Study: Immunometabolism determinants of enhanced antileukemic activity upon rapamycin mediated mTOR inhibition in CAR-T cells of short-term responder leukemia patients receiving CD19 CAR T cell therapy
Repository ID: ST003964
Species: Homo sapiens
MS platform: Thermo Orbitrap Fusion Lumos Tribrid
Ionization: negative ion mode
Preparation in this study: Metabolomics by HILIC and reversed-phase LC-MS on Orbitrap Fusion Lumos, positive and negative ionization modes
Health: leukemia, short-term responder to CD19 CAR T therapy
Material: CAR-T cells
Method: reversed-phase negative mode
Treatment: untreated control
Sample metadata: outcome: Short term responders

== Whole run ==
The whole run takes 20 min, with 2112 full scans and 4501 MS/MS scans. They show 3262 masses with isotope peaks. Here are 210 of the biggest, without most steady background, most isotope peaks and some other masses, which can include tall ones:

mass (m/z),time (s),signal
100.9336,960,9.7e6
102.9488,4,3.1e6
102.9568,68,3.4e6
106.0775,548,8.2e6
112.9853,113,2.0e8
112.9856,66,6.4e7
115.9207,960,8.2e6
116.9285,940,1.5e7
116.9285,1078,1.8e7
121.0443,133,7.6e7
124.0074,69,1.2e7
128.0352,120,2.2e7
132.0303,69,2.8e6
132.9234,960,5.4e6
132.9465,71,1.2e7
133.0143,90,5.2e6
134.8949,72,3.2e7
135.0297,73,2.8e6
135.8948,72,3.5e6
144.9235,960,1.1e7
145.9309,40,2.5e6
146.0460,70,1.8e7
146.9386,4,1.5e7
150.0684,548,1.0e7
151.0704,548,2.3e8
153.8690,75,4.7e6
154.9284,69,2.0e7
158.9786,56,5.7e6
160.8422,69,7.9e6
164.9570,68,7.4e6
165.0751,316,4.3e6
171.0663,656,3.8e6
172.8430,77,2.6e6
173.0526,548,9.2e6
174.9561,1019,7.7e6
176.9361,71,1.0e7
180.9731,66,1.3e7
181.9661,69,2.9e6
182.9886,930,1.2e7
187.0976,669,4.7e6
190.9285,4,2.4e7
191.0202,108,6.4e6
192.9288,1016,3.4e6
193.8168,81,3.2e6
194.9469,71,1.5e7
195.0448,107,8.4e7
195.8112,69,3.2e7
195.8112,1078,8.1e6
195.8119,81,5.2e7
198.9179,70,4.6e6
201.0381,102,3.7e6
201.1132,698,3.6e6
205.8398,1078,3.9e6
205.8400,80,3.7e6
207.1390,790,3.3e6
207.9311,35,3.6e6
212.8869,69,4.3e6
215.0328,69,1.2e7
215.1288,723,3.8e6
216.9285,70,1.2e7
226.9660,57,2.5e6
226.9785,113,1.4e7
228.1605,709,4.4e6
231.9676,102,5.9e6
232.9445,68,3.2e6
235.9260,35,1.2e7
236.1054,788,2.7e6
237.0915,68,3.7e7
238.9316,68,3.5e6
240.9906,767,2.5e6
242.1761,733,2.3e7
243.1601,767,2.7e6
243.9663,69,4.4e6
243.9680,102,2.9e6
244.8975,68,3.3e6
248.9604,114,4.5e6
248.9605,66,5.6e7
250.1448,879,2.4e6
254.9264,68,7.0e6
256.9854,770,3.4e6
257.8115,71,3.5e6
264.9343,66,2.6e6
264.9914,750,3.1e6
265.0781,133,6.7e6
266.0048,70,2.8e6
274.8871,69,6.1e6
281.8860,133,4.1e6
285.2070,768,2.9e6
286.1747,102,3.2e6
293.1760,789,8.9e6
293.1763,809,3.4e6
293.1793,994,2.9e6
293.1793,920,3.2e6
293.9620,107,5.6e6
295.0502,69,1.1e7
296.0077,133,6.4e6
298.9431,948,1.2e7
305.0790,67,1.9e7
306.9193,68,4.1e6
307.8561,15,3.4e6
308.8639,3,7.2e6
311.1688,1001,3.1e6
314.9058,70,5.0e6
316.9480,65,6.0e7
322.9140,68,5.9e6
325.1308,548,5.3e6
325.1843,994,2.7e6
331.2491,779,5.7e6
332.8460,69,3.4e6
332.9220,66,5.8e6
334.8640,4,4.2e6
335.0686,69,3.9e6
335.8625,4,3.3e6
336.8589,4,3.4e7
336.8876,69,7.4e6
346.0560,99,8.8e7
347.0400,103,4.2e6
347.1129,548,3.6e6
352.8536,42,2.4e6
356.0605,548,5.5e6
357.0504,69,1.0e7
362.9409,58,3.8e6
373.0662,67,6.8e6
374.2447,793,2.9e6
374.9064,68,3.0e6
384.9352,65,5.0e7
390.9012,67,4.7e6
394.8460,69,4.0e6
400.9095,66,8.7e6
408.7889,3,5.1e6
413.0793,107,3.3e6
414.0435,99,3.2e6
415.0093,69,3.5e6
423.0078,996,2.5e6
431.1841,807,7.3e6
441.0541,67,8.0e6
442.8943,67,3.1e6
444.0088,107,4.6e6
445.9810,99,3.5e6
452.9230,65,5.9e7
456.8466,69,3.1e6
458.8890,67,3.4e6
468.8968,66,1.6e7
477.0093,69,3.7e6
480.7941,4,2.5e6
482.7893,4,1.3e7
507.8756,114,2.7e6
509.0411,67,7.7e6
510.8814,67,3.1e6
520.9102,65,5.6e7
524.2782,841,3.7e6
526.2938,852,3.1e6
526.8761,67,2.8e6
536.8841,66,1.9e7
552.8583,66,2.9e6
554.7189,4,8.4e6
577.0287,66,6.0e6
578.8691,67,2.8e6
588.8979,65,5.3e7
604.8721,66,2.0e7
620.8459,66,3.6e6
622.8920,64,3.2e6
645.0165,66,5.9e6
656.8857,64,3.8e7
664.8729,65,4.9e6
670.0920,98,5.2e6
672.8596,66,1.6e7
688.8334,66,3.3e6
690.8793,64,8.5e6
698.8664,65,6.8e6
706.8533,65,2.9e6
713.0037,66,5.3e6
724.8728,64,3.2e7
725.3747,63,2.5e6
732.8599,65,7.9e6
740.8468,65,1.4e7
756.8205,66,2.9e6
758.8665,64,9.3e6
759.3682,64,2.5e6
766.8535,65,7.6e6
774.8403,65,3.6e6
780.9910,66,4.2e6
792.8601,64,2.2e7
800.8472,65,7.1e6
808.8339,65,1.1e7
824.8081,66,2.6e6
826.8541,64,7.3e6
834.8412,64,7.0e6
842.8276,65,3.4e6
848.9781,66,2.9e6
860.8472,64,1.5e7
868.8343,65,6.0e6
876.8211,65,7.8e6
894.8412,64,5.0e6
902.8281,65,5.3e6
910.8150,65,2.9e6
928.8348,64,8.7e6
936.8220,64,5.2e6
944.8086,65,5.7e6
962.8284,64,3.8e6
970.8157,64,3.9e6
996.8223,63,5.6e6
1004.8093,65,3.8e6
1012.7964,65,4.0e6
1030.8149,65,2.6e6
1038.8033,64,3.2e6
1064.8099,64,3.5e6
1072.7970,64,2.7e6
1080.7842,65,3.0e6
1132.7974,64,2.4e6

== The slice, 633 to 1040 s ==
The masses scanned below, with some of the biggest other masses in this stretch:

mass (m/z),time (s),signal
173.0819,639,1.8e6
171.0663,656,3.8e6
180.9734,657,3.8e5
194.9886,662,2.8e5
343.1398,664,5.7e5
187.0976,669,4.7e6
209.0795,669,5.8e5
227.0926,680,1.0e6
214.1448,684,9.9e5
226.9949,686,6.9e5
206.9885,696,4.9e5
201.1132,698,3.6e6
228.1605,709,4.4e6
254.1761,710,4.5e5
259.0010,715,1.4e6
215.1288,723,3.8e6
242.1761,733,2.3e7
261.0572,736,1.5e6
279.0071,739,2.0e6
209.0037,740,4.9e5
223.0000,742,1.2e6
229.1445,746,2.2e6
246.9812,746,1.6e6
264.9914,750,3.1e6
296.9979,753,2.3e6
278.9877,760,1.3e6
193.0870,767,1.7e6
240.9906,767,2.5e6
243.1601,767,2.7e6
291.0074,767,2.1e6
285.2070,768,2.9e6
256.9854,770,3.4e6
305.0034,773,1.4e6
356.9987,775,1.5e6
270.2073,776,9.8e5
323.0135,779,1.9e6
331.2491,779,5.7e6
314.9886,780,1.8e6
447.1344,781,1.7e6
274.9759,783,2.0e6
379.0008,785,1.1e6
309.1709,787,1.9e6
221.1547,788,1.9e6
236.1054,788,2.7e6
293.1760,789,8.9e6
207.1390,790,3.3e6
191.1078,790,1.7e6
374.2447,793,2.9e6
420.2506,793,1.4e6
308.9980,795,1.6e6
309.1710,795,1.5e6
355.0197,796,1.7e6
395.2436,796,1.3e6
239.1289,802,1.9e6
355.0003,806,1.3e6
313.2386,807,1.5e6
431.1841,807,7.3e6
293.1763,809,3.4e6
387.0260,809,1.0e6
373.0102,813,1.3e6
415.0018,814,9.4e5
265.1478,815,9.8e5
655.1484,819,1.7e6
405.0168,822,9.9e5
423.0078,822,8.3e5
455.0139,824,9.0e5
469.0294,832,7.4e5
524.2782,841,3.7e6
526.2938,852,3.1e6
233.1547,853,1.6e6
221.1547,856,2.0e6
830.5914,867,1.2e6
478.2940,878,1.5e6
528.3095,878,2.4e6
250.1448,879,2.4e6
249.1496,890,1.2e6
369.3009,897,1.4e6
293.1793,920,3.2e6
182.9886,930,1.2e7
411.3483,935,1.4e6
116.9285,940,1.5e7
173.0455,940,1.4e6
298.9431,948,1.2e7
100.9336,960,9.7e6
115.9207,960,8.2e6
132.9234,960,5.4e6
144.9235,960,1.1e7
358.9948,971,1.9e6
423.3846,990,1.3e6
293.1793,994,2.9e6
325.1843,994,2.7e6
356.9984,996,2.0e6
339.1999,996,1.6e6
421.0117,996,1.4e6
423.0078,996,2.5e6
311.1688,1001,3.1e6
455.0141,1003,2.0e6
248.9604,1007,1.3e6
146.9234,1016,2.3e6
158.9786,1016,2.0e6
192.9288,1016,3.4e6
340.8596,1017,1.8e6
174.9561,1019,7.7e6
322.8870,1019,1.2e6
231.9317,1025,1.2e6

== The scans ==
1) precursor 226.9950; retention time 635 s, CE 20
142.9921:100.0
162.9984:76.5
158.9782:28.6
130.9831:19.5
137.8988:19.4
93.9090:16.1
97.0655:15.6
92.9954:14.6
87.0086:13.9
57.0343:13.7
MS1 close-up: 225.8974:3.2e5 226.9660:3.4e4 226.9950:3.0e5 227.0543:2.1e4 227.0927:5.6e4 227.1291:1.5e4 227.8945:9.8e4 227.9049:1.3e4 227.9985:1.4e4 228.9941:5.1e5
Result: Ion formula C5H2F7O2-; adduct and structure open. (p = 0.99).
Peak formulas, by exact mass:
  m/z 92.9954 C3F3-
  m/z 142.9921 C4F5-
  m/z 162.9984 C4HF6-

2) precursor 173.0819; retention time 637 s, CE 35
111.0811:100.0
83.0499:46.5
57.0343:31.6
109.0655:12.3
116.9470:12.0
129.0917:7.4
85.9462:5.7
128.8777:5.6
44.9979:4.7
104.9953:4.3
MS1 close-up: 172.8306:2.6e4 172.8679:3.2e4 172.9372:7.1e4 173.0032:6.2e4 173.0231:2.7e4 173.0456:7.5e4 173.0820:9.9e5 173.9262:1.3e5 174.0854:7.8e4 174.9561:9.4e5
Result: Ion C8H13O4-, likely [M-H]- of C8H14O4; structure open. (p = 1.00). Likely class: Fatty Acyls.
Peak formulas, by exact mass:
  m/z 44.9979 CHO2-
  m/z 57.0343 C3H5O-
  m/z 83.0499 C5H7O-
  m/z 109.0655 C7H9O-
  m/z 111.0811 C7H11O-
  m/z 129.0917 C7H13O2-

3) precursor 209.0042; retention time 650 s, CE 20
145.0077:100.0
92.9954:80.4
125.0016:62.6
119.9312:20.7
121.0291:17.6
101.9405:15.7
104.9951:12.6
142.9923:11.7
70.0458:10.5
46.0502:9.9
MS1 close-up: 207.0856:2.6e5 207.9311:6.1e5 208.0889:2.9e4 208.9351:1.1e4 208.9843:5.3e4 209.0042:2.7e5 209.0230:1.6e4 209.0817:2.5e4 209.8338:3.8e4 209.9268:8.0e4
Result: Ion formula C5H3F6O2-; adduct and structure open. (p = 0.99).
Peak formulas, by exact mass:
  m/z 92.9954 C3F3-
  m/z 104.9951 C4F3-
  m/z 125.0016 C4HF4-
  m/z 142.9923 C4F5-
  m/z 145.0077 C4H2F5-

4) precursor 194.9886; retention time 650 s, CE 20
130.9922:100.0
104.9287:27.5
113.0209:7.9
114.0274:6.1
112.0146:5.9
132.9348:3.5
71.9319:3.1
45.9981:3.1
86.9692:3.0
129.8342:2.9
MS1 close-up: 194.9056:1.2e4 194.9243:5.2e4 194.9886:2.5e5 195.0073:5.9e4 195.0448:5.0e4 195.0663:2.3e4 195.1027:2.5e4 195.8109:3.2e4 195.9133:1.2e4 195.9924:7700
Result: Ion C4HF6O2-, likely [M-H]- of C4H2F6O2; structure open. (p = 0.90).
Possible structures for C4H2F6O2 [M-H]- (probability):
  0.40 3,3,3-trifluoro-2-(trifluoromethyl)propanoic acid, O=C(O)C(C(F)(F)F)C(F)(F)F
  0.03 2,2,3,3,4,4-hexafluorobutanoic acid, O=C(O)C(F)(F)C(F)(F)C(F)F
  0.57 other
Peak formulas, by exact mass:
  m/z 130.9922 C3F5-

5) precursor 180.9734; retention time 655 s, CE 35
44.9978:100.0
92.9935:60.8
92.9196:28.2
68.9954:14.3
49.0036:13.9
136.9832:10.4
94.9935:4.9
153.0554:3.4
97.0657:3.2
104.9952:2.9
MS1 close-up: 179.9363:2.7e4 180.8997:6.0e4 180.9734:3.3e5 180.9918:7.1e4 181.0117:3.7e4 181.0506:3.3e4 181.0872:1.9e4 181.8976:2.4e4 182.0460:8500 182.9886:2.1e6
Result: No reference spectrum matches. Tentative formulas, best first: C4H6O4PS- 0.08. Neutral losses: CO2 to 136.9832.

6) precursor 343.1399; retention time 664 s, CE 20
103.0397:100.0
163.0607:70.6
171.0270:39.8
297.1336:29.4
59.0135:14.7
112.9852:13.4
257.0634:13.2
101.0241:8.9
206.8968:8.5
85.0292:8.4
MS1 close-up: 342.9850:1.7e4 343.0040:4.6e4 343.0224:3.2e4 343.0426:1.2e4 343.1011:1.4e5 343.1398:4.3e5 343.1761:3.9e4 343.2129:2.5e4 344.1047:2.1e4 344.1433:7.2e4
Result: Ion formula C16H23O8-; adduct and structure open. (p = 0.98).
Peak formulas, by exact mass:
  m/z 59.0135 C2H3O2-
  m/z 85.0292 C4H5O2-
  m/z 101.0241 C4H5O3-
  m/z 103.0397 C4H7O3-
  m/z 163.0607 C6H11O5-
  m/z 297.1336 C15H21O6-

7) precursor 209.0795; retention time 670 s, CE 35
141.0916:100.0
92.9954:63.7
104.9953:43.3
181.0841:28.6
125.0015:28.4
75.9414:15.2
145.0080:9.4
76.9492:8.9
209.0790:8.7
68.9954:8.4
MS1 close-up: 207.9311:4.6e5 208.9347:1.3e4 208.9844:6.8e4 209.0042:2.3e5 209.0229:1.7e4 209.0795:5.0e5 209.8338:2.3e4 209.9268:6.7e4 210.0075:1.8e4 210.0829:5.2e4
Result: Ion formula C9H14NaO4-; adduct and structure open. This ion alone may not settle the call. (p = 0.98).
Peak formulas, by exact mass:
  m/z 68.9954 CH2NaO2-
  m/z 92.9954 C3H2NaO2-
  m/z 104.9953 C4H2NaO2-
  m/z 141.0916 C8H13O2-
  m/z 181.0841 C8H14NaO3-
  m/z 209.0790 C9H14NaO4- (precursor)

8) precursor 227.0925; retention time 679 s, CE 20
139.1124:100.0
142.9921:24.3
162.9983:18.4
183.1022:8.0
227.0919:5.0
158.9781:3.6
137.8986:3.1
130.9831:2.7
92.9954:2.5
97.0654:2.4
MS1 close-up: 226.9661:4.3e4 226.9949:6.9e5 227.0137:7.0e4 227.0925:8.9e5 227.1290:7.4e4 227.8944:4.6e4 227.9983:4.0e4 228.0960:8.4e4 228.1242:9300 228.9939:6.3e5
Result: Ion C11H15O5-, likely [M-H]- of C11H16O5; structure open. (p = 0.99).
Possible structures for C11H16O5 [M-H]- (probability):
  0.07 CC1=CC(=O)OC1(O)CCC(C)CC(=O)O
  0.93 other
Peak formulas, by exact mass:
  m/z 139.1124 C9H15O-
  m/z 183.1022 C10H15O3-
  m/z 227.0919 C11H15O5- (precursor)

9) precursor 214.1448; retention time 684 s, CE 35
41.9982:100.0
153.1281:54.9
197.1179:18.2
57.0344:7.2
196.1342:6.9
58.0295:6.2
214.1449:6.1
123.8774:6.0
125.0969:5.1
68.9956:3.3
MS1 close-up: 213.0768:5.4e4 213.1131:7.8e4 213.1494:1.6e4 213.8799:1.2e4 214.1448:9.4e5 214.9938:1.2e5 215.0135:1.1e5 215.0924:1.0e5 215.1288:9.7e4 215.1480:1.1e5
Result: Ion C11H20NO3-, likely [M-H]- of C11H21NO3; structure open. (p = 0.99). Likely class: Fatty Acyls.
Possible structures for C11H21NO3 [M-H]- (probability):
  0.15 11-amino-11-oxoundecanoic acid, NC(=O)CCCCCCCCCC(=O)O (in silico)
  0.04 N-hydroxy-10-oxoundecanamide, CC(=O)CCCCCCCCC(=O)NO
  0.81 other
Peak formulas, by exact mass:
  m/z 41.9982 CNO-
  m/z 57.0344 C3H5O-
  m/z 58.0295 C2H4NO-
  m/z 125.0969 C8H13O-
  m/z 153.1281 C10H17O-
  m/z 196.1342 C11H18NO2-
  m/z 197.1179 C11H17O3-
  m/z 214.1449 C11H20NO3- (precursor)

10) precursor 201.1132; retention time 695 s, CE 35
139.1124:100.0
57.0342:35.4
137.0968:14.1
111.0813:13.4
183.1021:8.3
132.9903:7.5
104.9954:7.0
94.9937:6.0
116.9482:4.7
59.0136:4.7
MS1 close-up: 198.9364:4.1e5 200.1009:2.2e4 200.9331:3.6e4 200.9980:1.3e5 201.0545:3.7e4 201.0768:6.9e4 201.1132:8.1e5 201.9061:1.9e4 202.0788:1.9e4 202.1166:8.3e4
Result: Level 3: related to the [M-H]- ion of Undecanedioic acid, O=C(O)CCCCCCCCCC(=O)O, with -CH2 (-14.0157 Da). 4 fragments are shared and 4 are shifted. Ion C10H17O4-, neutral C10H18O4. The scaffold is a hypothesis.
Peak formulas, by exact mass:
  m/z 57.0342 C3H5O-
  m/z 111.0813 C7H11O-
  m/z 137.0968 C9H13O-
  m/z 139.1124 C9H15O-
  m/z 183.1021 C10H15O3-

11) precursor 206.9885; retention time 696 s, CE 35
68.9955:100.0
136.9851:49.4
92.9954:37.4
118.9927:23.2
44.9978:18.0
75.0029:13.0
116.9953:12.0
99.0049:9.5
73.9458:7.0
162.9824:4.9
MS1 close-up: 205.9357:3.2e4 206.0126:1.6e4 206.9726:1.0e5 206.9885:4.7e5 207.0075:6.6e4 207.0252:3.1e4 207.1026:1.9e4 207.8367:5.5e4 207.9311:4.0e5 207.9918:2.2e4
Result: Ion formula C5HF6O2-; adduct and structure open. (p = 0.96).
Peak formulas, by exact mass:
  m/z 44.9978 CHO2-
  m/z 68.9955 CF3-
  m/z 92.9954 C3F3-
  m/z 99.0049 C5HF2-
  m/z 116.9953 C5F3-
  m/z 118.9927 C2F5-
  m/z 136.9851 C4F3O2-
  m/z 162.9824 C3F5O2-

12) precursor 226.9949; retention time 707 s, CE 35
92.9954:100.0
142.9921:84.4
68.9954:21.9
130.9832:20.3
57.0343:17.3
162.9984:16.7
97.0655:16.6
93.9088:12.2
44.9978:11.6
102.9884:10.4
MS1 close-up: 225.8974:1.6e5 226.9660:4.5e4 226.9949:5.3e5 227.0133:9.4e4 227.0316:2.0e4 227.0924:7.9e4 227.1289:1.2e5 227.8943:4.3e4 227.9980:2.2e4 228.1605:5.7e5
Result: Ion formula C5H2F7O2-; adduct and structure open. (p = 0.99).
Peak formulas, by exact mass:
  m/z 44.9978 CHO2-
  m/z 68.9954 CF3-
  m/z 92.9954 C3F3-
  m/z 142.9921 C4F5-
  m/z 162.9984 C4HF6-

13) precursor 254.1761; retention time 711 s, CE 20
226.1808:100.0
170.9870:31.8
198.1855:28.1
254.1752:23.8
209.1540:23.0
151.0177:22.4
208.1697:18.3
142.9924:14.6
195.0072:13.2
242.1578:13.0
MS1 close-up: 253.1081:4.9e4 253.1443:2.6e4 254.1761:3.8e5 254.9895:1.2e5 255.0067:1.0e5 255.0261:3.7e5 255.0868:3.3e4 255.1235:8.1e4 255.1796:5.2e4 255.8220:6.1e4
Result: Ion formula C14H24NO3-; adduct and structure open.

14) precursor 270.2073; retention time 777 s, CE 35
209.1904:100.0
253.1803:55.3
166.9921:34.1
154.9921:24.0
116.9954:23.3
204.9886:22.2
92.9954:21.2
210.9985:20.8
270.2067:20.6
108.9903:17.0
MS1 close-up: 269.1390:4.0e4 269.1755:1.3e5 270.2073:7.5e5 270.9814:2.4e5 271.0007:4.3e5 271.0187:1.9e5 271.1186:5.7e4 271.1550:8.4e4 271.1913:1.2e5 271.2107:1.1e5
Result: Best ion formula, uncertain: C15H28NO3-. Some main peaks are unassigned, so the spectrum may be mixed.

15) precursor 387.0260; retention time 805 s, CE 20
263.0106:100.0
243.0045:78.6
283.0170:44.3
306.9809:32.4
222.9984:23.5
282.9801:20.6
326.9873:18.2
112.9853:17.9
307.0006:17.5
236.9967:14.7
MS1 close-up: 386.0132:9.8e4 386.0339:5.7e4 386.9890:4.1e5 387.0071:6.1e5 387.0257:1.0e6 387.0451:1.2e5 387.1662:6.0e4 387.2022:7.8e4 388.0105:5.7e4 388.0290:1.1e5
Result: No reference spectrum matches. No confident formula. The spectrum may be mixed.

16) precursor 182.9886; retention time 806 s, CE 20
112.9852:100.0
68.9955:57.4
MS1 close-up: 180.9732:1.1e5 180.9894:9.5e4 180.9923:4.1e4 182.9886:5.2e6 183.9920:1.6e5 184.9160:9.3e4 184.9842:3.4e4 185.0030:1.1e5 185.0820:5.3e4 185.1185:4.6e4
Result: Ion formula C3HF6O2-; adduct and structure open. (p = 0.92).
Peak formulas, by exact mass:
  m/z 68.9955 CF3-
  m/z 112.9852 C2F3O2-

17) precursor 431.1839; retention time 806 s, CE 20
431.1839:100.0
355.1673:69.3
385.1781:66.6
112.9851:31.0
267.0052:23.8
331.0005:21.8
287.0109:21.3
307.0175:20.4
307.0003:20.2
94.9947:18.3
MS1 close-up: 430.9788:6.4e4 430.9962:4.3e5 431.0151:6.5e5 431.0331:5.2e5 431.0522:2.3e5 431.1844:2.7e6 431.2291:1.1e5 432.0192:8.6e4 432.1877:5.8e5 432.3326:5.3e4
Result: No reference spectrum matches. No confident formula. Neutral losses: CH2O2 to 385.1781.

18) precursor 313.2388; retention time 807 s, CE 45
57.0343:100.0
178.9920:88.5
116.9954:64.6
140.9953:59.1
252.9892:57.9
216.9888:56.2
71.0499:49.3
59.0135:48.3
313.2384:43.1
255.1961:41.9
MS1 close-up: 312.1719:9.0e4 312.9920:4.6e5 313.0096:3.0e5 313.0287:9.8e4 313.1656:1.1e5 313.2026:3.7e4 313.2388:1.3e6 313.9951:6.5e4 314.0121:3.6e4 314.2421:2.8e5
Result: Ion C18H33O4-, likely [M-H]- of C18H34O4; structure open. Some main peaks are unassigned, so the spectrum may be mixed.

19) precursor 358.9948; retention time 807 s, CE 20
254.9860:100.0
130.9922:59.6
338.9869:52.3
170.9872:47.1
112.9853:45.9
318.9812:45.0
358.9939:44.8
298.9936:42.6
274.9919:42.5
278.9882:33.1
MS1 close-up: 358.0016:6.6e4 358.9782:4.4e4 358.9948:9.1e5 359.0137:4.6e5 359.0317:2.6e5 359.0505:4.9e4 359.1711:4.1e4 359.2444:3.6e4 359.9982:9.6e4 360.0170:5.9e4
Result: Reads as metal adduct ion. A better scan would help confirm this. (p = 0.76)

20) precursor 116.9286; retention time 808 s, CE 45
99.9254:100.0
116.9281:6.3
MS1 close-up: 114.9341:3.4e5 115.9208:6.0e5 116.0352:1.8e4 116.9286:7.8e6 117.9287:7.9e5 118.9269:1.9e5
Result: Reads as inorganic or metal-containing ion. A better scan would help confirm this. (p = 0.78)

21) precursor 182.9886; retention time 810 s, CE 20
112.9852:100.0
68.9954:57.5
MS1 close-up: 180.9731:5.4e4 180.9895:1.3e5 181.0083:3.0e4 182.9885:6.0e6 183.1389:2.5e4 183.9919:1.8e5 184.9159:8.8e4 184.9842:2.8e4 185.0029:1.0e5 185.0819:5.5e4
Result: Ion formula C3HF6O2-; adduct and structure open. (p = 0.92).
Peak formulas, by exact mass:
  m/z 68.9954 CF3-
  m/z 112.9852 C2F3O2-

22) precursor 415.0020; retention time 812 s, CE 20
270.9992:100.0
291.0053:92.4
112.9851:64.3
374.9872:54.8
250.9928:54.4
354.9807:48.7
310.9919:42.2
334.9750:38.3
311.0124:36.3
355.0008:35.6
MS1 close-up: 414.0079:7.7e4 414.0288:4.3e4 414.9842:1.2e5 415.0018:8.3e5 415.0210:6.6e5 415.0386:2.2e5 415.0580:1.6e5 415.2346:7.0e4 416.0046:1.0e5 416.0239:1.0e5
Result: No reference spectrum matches. No confident formula. Neutral losses: C2H4O2 to 354.9807. The spectrum may be mixed.

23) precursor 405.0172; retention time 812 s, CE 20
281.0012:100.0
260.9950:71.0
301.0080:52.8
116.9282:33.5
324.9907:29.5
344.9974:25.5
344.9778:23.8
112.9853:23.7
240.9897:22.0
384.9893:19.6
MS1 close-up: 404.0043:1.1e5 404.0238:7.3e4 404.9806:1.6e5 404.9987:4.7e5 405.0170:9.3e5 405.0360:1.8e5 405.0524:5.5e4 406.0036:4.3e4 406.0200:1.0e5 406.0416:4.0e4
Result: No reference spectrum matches. No confident formula.

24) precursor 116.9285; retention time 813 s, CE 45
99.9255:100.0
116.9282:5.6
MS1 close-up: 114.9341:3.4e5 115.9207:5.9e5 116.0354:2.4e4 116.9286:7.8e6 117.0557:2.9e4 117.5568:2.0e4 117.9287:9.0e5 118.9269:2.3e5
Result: Reads as inorganic or metal-containing ion. A better scan would help confirm this. (p = 0.78)

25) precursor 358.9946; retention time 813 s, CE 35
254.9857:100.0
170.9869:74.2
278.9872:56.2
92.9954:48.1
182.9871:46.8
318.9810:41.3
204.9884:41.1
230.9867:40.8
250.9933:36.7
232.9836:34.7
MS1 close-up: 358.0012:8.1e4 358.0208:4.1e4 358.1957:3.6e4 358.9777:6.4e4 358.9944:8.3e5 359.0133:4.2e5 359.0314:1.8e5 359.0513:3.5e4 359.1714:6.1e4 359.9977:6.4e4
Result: Reads as metal adduct ion. (p = 0.55)

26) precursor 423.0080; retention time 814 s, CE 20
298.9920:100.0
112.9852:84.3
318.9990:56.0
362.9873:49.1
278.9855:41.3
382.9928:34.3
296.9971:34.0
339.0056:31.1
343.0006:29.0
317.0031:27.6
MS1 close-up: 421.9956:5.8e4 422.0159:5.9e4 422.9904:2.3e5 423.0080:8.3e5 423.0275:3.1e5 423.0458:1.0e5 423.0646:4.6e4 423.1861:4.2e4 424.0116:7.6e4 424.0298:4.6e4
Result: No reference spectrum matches. No confident formula.

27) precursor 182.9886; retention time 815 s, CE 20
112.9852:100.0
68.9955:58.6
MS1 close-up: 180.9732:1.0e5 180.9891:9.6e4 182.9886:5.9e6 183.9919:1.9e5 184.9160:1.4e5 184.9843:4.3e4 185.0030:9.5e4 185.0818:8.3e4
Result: Best ion formula, uncertain: C3HF6O2-. (p = 0.86).
Peak formulas, by exact mass:
  m/z 68.9955 CF3-
  m/z 112.9852 C2F3O2-

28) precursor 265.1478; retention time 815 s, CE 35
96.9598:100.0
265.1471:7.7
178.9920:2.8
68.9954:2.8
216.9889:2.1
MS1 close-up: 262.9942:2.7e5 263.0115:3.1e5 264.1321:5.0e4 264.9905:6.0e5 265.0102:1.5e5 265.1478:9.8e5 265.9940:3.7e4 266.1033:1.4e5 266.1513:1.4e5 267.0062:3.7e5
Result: [M-H]- of C12H26O4S; probably Dodecyl sulfate, CCCCCCCCCCCCOS(=O)(=O)O or a near isomer. (p = 0.79). Likely class: Organic sulfuric acids and derivatives.
Peak formulas, by exact mass:
  m/z 96.9598 HO4S-
  m/z 265.1471 C12H25O4S- (precursor)

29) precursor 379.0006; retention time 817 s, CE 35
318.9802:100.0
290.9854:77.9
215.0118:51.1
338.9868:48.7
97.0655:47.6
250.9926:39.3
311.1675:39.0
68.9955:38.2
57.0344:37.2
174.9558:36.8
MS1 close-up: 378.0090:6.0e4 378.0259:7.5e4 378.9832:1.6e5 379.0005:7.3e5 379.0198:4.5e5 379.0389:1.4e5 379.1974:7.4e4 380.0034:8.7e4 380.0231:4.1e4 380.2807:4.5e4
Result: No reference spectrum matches. No confident formula. The spectrum may be mixed.

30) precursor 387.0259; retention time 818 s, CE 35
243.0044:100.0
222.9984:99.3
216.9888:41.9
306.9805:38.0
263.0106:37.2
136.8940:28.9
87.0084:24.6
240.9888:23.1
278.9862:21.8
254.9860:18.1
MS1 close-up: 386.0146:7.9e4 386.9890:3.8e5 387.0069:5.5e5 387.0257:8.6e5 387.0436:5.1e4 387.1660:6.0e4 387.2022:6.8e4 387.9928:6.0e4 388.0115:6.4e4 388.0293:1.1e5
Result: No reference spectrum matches. No confident formula. The spectrum may be mixed.

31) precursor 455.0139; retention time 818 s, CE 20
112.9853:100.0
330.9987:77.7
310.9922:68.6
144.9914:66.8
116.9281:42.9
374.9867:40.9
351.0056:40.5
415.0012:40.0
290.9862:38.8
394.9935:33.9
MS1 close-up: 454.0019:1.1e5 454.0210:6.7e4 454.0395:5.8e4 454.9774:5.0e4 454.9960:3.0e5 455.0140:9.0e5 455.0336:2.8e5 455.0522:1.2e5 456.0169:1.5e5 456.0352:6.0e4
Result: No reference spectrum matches. No confident formula.

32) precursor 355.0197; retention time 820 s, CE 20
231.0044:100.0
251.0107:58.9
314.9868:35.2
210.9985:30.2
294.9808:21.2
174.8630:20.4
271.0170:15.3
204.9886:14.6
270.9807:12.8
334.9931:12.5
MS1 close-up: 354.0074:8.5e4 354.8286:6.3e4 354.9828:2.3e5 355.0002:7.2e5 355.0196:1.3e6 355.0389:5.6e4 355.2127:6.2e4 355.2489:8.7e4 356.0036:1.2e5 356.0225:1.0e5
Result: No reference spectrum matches. No confident formula.

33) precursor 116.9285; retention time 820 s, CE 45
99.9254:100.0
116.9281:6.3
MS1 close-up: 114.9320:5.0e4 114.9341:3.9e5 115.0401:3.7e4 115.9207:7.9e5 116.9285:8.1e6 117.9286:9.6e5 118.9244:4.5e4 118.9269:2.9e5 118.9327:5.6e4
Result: Reads as inorganic or metal-containing ion. A better scan would help confirm this. (p = 0.78)

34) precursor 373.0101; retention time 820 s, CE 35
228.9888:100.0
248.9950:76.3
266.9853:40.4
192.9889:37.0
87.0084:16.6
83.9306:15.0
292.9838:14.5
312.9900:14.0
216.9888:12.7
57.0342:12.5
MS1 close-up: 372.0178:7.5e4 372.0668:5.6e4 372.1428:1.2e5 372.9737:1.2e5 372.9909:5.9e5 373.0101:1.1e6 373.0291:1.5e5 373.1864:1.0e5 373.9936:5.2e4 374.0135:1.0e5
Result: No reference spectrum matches. No confident formula.

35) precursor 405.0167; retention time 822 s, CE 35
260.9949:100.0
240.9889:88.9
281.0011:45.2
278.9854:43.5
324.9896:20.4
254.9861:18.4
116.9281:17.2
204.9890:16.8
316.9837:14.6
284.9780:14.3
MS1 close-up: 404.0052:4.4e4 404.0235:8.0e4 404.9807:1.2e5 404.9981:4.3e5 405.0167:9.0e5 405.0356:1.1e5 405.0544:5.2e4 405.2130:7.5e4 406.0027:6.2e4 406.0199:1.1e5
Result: Reads as metal adduct ion. (p = 0.64)

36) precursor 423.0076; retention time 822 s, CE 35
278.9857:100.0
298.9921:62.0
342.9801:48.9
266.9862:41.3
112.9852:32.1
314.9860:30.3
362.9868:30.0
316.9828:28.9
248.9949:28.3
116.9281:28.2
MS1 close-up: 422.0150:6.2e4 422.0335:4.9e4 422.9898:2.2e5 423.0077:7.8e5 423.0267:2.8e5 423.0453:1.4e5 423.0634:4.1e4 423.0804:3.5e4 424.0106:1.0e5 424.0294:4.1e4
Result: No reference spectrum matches. No confident formula.

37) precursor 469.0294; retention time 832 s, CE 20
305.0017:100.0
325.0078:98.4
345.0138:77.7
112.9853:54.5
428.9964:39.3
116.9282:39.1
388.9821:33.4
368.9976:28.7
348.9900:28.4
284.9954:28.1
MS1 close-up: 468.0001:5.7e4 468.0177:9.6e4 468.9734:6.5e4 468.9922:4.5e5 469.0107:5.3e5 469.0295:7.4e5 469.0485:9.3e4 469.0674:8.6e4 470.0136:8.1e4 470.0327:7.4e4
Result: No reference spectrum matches. No confident formula. The spectrum may be mixed.

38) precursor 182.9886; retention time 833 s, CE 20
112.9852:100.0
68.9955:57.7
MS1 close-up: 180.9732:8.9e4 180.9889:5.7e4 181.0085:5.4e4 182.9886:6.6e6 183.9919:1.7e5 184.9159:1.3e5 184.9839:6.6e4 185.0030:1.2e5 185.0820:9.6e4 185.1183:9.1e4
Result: Ion formula C3HF6O2-; adduct and structure open. (p = 0.99). Likely class: Organooxygen compounds.
Peak formulas, by exact mass:
  m/z 68.9955 CF3-
  m/z 112.9852 C2F3O2-

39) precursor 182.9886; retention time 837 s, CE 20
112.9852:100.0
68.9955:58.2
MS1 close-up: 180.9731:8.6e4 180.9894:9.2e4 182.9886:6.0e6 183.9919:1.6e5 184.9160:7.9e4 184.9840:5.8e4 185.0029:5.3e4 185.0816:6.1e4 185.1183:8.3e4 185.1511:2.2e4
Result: Ion formula C3HF6O2-; adduct and structure open. (p = 0.99). Likely class: Organooxygen compounds.
Peak formulas, by exact mass:
  m/z 68.9955 CF3-
  m/z 112.9852 C2F3O2-

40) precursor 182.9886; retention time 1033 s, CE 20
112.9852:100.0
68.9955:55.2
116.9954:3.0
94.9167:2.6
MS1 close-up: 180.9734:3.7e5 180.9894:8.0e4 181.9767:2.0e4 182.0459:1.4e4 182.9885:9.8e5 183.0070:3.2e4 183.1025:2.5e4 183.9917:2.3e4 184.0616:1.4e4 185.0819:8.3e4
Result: Ion formula C3HF6O2-; adduct and structure open. (p = 0.92). Likely class: Organooxygen compounds.
Peak formulas, by exact mass:
  m/z 68.9955 CF3-
  m/z 112.9852 C2F3O2-

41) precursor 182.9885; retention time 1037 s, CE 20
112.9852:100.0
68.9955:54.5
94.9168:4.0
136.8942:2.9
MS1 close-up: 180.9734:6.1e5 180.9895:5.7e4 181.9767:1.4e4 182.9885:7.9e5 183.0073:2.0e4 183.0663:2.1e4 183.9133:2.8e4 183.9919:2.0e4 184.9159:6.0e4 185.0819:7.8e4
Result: Ion formula C3HF6O2-; adduct and structure open. (p = 0.92). Likely class: Organooxygen compounds.
Peak formulas, by exact mass:
  m/z 68.9955 CF3-
  m/z 112.9852 C2F3O2-

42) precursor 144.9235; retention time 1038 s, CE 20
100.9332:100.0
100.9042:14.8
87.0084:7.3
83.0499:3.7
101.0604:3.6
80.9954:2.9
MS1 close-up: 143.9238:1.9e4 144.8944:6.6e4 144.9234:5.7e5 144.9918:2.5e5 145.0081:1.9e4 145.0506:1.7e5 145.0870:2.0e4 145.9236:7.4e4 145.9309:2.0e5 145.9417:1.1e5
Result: Reads as inorganic or metal-containing ion. (p = 0.80)

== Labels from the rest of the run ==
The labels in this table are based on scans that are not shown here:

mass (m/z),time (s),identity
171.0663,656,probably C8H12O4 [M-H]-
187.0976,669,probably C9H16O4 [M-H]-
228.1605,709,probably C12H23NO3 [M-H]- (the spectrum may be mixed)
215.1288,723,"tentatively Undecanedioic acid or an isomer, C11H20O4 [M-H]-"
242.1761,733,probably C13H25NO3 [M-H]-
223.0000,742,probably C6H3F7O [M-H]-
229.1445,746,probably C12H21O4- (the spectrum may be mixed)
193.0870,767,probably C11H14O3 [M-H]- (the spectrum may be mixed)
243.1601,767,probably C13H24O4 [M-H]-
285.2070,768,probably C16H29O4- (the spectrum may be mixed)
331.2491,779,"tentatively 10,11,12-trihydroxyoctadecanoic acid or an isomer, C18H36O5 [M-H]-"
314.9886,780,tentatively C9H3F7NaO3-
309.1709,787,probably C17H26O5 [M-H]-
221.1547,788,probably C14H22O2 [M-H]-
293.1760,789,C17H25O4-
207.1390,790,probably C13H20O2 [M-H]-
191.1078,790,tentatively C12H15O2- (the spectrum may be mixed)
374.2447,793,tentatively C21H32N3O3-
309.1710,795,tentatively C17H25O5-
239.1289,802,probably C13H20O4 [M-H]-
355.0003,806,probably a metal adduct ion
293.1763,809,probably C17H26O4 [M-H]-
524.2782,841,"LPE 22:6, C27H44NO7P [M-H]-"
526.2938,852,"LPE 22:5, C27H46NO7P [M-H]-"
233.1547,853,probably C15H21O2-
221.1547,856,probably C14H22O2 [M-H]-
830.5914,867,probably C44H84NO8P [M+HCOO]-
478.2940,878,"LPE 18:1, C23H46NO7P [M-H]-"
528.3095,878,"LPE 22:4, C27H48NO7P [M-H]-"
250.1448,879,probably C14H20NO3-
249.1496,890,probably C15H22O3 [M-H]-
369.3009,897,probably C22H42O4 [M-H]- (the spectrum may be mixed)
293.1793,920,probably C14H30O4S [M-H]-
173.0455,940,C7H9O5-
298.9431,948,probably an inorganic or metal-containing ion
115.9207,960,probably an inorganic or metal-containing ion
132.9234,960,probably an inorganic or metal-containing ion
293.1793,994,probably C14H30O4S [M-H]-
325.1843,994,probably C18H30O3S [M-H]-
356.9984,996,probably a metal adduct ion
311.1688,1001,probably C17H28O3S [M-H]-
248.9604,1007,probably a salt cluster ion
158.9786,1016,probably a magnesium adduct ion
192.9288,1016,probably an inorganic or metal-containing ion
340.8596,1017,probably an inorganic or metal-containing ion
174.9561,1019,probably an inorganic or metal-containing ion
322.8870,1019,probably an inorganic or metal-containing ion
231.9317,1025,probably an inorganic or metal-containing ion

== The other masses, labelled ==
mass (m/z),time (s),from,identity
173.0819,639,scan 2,probably C8H14O4 [M-H]-
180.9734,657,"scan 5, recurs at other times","unknown (perhaps background, or a peak's tail)"
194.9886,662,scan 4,probably C4H2F6O2 [M-H]-
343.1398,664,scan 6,C16H23O8-
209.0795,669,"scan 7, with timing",probably [M+Na-2H]- of the molecule that gives 187.0976 (C9H16O4)
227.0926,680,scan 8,probably C11H16O5 [M-H]-
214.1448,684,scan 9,probably C11H21NO3 [M-H]-
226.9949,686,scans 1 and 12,C5H2F7O2-
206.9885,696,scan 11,C5HF6O2-
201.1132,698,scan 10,probably C10H18O4 [M-H]-
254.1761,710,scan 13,probably C14H24NO3-
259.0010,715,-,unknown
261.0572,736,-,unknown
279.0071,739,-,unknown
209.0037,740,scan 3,C5H3F6O2-
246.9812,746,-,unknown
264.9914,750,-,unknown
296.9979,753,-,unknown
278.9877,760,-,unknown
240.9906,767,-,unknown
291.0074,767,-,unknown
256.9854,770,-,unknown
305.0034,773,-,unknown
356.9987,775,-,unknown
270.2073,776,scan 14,tentatively C15H28NO3- (the spectrum may be mixed)
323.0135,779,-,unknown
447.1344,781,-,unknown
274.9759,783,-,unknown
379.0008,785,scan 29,unknown
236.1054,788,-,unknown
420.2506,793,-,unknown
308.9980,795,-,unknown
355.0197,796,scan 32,unknown
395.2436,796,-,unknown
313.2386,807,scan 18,probably C18H34O4 [M-H]- (the spectrum may be mixed)
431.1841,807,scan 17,unknown
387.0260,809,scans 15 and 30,unknown
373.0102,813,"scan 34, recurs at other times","unknown (perhaps background, or a peak's tail)"
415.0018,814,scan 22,unknown
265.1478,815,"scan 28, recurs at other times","likely Dodecyl sulfate or an isomer, C12H26O4S [M-H]-, usually a lab contaminant (perhaps background, or a peak's tail)"
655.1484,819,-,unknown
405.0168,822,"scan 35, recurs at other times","probably a metal adduct ion (perhaps background, or a peak's tail)"
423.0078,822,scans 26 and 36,unknown
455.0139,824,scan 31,unknown
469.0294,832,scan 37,unknown
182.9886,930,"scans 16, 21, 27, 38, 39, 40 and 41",C3HF6O2-
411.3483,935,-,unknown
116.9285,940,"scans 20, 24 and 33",probably an inorganic or metal-containing ion
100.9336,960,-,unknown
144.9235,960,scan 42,probably an inorganic or metal-containing ion
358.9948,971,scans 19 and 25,probably a metal adduct ion
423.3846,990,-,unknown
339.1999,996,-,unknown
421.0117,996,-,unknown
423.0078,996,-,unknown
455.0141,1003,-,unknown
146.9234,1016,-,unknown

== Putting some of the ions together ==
- At 669 s, 2 masses probably come from one molecule, C9H16O4: 187.0976 [M-H]- and 209.0795 [M+Na-2H]-.